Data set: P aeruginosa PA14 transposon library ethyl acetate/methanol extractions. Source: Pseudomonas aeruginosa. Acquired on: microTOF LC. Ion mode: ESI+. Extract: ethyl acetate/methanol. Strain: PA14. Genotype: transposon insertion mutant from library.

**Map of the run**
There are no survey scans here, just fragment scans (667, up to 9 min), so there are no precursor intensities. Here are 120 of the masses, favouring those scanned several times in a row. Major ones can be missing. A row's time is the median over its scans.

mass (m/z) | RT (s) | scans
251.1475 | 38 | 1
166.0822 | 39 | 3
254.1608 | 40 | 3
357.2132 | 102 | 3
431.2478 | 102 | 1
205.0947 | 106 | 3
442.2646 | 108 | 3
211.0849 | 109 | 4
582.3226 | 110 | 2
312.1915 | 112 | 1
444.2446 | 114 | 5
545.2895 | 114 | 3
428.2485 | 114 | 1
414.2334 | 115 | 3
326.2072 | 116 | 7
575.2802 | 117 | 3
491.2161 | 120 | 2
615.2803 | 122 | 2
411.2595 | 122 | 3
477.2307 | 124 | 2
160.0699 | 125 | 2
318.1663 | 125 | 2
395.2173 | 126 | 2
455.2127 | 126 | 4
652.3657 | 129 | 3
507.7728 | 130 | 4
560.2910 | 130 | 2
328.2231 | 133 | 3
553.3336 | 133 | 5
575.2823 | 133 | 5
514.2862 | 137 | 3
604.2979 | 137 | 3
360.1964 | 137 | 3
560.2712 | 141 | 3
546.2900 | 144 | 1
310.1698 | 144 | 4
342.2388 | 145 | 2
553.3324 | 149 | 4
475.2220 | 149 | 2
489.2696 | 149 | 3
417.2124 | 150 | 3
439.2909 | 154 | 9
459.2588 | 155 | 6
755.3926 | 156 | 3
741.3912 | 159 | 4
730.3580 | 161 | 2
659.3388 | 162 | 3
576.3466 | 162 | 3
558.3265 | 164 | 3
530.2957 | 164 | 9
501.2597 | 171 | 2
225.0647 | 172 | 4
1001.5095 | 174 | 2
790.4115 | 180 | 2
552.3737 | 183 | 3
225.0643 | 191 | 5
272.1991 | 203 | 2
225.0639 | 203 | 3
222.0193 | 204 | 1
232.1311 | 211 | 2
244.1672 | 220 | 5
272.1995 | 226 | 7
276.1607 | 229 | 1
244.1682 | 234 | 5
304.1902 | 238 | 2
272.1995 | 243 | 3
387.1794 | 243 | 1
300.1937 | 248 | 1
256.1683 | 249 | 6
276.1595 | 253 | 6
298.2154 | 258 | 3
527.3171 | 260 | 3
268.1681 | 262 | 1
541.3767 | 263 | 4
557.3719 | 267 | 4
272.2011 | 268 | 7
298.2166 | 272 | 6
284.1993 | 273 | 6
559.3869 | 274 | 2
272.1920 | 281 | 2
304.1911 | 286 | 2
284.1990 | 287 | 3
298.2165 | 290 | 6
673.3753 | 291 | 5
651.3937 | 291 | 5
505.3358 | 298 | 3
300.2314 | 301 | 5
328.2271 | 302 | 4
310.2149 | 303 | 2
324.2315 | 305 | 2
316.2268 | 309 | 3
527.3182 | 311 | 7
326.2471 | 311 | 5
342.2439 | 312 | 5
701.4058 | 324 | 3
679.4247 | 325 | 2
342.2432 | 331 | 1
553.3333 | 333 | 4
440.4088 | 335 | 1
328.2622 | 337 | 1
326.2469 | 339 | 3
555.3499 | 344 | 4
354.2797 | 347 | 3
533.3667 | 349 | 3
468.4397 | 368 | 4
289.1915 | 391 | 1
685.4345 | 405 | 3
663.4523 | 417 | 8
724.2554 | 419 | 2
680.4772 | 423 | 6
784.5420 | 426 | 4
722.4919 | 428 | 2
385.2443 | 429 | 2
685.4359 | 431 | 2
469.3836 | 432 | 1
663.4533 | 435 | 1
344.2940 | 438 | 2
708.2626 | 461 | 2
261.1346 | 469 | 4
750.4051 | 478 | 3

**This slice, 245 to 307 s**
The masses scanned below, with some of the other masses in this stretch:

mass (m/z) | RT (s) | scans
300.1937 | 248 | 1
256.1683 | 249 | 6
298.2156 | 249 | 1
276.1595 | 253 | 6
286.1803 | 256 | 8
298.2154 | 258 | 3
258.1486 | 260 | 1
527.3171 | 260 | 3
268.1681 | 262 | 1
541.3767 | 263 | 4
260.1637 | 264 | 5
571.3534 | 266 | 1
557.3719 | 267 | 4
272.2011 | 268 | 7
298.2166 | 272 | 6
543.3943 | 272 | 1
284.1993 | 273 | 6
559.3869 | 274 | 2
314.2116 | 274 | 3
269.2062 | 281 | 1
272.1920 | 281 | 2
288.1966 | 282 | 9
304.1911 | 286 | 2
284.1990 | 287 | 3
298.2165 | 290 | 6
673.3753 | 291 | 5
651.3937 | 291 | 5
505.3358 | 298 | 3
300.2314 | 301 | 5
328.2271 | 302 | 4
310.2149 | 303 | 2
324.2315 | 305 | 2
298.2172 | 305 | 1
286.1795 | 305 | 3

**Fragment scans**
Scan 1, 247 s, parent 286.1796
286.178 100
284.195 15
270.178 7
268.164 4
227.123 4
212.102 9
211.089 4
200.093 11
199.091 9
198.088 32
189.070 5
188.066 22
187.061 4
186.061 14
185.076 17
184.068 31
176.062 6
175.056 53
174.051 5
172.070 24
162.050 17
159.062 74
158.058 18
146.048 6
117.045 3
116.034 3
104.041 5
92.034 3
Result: Ion formula C18H24NO2+; adduct and structure open. Some main peaks are unassigned, so the spectrum may be mixed.

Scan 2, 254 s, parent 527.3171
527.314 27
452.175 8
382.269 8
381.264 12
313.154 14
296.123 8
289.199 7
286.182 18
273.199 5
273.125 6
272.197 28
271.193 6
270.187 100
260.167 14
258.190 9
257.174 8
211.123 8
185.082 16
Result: Ion formula probably C26H48NaO9+. This scan alone may not settle the call. Some main peaks are unassigned, so the spectrum may be mixed.

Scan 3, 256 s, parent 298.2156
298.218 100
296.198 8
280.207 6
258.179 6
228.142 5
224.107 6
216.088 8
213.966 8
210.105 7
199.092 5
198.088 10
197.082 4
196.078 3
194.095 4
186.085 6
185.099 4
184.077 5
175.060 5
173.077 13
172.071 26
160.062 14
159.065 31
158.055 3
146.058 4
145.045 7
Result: Likely formula C20H27NO ([M+H]+, ion C20H28NO+).

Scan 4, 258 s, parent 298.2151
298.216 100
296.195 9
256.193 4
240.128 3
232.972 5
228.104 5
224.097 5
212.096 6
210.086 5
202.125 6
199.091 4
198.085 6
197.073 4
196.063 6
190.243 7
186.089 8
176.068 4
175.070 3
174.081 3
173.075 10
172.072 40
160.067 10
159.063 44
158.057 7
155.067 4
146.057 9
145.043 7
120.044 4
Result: Ion formula C20H28NO+; adduct and structure open.

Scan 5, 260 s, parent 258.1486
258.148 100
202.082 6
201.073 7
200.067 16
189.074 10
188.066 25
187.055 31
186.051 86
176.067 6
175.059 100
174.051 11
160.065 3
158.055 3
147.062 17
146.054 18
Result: Ion formula probably C16H20NO2+. Some main peaks are unassigned, so the spectrum may be mixed.

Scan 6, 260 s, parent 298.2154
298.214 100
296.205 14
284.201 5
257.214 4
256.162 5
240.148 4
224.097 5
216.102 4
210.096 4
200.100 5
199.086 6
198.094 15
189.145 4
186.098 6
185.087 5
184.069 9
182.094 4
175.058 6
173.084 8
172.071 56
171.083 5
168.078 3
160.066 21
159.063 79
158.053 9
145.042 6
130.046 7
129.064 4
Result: Ion formula probably C20H28NO+. Some main peaks are unassigned, so the spectrum may be mixed.

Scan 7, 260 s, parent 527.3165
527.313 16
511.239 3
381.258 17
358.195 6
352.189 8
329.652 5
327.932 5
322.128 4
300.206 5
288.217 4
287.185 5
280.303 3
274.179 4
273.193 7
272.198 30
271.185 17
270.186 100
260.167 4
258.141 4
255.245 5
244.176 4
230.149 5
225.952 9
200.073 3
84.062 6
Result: Ion formula probably C26H48NaO9+. Some main peaks are unassigned, so the spectrum may be mixed.

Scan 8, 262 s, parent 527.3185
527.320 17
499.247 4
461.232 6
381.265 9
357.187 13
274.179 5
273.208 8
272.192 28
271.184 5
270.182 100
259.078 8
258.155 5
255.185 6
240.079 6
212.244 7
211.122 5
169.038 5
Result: [M+Na]+ of C26H48O9; probably Rha-C10-C10, CCCCCCCC(CC(=O)O)OC(=O)CC(CCCCCCC)OC1OC(C)C(O)C(O)C1O or a near isomer. This scan alone may not settle the call. Confidence 0.73.
Fragment ions:
- m/z 273.208 C15H29O4+
- m/z 527.320 precursor

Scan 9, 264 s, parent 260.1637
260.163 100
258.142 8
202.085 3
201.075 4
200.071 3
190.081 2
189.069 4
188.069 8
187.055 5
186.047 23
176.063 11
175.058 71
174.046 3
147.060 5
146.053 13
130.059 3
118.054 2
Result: Likely formula C16H21NO2 ([M+H]+, ion C16H22NO2+). Some main peaks are unassigned, so the spectrum may be mixed.

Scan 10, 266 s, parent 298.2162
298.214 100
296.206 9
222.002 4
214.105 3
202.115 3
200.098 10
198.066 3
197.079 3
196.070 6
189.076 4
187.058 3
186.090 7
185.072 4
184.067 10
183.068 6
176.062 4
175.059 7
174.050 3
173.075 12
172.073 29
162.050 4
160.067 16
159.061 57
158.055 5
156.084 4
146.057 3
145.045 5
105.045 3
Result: Ion formula C20H28NO+; adduct and structure open. Some main peaks are unassigned, so the spectrum may be mixed.

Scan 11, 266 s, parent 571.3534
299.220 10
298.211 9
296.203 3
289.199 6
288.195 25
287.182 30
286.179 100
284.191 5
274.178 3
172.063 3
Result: Likely formula C18H23NO2 ([2M+H]+, ion C36H47N2O4+). This ion alone may not settle the call. Confidence 0.79.
Fragment ions:
- m/z 286.179 C18H24NO2+
- m/z 288.195 C18H26NO2+
- m/z 299.220 C17H31O4+

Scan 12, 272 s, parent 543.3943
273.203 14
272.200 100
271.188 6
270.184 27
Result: Ion formula probably C36H51N2O2+. Confidence 0.82.
Fragment ions:
- m/z 270.184 C18H24NO+
- m/z 272.200 C18H26NO+

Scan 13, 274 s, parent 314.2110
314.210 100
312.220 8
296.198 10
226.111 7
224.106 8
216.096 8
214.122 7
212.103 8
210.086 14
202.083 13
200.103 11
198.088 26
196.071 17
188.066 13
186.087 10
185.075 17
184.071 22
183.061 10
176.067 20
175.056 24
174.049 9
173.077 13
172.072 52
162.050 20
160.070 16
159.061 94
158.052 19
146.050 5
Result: Ion formula probably C20H28NO2+. Some main peaks are unassigned, so the spectrum may be mixed.

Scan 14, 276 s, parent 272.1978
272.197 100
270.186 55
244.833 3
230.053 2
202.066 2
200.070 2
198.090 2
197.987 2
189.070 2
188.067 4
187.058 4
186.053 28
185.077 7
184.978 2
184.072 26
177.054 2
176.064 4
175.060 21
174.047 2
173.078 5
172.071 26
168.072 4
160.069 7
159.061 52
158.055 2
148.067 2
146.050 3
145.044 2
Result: Likely magnesium adduct ion: MgC13H27N3Na+. Confidence 0.73.

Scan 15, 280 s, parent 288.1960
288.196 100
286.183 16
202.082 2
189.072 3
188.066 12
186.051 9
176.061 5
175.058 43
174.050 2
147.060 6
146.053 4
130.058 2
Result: Ion formula probably C18H26NO2+. This scan alone may not settle the call.

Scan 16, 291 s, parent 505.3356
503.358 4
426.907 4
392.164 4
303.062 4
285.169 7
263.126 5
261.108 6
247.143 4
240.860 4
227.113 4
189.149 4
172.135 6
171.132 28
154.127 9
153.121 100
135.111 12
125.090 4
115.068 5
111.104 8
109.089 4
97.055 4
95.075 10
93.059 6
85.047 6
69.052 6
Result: Ion formula probably C26H49O9+. This scan alone may not settle the call. Some main peaks are unassigned, so the spectrum may be mixed.

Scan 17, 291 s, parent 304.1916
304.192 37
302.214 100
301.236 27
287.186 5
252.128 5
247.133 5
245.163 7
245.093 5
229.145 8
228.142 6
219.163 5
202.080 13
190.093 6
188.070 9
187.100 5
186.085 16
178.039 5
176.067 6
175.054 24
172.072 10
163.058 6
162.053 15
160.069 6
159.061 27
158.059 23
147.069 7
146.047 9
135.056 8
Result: Ion formula C18H26NO3+; adduct and structure open. This scan alone may not settle the call. Some main peaks are unassigned, so the spectrum may be mixed.

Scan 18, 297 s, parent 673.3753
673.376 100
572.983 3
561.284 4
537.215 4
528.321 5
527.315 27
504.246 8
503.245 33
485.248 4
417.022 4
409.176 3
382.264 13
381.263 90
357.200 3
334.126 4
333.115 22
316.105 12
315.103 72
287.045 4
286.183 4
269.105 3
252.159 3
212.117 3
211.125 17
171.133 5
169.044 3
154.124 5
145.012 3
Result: [M+Na]+ of C32H58O13; a weak lead is Rha-Rha-C10-C10, CCCCCCCC(CC(=O)O)OC(=O)CC(CCCCCCC)OC1OC(C)C(O)C(O)C1OC1OC(C)C(O)C(O)C1O or something close to it. Confidence 0.64. Likely class: Fatty Acyls.
Fragment ions:
- m/z 527.315 C26H48NaO9+
- m/z 561.284 C25H46NaO12+
- m/z 673.376 precursor

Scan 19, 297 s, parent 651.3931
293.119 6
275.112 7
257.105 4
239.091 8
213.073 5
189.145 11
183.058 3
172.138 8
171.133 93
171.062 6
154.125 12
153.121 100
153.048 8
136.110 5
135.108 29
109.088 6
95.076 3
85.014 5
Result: Elutes with scan 18, and the two masses fit one molecule, C32H58O13, as [M+Na]+ there and [M+H]+ here. So this ion is probably C32H59O13+.

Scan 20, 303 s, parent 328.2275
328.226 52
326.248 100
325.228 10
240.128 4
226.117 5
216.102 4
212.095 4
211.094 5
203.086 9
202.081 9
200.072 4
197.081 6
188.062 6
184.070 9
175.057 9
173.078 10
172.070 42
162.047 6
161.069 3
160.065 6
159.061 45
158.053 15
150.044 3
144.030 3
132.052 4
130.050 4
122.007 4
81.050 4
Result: Ion formula probably C21H30NO2+. This scan alone may not settle the call. Some main peaks are unassigned, so the spectrum may be mixed.

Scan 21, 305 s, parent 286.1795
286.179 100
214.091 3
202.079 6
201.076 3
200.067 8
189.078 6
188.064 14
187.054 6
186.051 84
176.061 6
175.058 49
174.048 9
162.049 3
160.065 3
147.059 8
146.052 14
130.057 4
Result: Ion formula probably C18H24NO2+. This scan alone may not settle the call. Some main peaks are unassigned, so the spectrum may be mixed.

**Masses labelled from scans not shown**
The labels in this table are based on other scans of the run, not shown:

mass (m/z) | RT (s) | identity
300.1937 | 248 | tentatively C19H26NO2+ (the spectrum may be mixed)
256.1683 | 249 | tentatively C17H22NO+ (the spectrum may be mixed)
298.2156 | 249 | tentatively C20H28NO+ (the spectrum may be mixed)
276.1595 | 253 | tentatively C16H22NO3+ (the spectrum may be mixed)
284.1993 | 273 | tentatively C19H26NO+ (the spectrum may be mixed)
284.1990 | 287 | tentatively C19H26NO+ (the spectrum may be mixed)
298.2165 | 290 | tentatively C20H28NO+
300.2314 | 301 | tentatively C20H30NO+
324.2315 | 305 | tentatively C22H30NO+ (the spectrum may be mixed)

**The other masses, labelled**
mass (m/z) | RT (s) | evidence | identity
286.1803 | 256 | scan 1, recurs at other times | probably C18H24NO2+ (the spectrum may be mixed) (perhaps background, or a peak's tail)
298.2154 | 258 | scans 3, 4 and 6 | probably C20H27NO [M+H]+
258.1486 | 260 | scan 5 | tentatively C16H20NO2+ (the spectrum may be mixed)
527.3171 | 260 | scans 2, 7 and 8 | likely Rha-C10-C10 or an isomer, C26H48O9 [M+Na]+
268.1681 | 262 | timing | probably [M+H-H2O]+ of the molecule that gives 571.3534 (C18H23NO2)
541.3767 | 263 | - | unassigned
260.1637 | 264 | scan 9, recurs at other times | probably C16H21NO2 [M+H]+ (the spectrum may be mixed) (perhaps background, or a peak's tail)
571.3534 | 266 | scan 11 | probably C18H23NO2 [2M+H]+
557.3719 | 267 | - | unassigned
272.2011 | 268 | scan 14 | probably a magnesium adduct ion
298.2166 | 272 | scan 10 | probably C20H28NO+ (the spectrum may be mixed)
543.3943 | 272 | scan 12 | tentatively C36H51N2O2+
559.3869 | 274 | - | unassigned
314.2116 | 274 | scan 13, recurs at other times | tentatively C20H28NO2+ (the spectrum may be mixed) (perhaps background, or a peak's tail)
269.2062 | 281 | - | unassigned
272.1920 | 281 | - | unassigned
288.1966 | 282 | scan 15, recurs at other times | tentatively C18H26NO2+ (perhaps background, or a peak's tail)
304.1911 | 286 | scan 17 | probably C18H26NO3+ (the spectrum may be mixed)
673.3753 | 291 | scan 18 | tentatively Rha-Rha-C10-C10 or an isomer, C32H58O13 [M+Na]+
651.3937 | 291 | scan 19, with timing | probably [M+H]+ of the molecule that gives 673.3753 (tentatively Rha-Rha-C10-C10 or an isomer)
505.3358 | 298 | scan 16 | tentatively C26H49O9+ (the spectrum may be mixed)
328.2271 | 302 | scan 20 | tentatively C21H30NO2+ (the spectrum may be mixed)
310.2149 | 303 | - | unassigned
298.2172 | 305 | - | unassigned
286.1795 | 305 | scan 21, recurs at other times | tentatively C18H24NO2+ (the spectrum may be mixed) (perhaps background, or a peak's tail)

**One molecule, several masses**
- At 266 s, 2 masses probably come from one molecule, C18H23NO2: 571.3534 [2M+H]+ and 268.1681 [M+H-H2O]+.
- At 291 s, 2 masses probably come from one molecule, tentatively Rha-Rha-C10-C10 or an isomer (C32H58O13): 673.3753 [M+Na]+ and 651.3937 [M+H]+.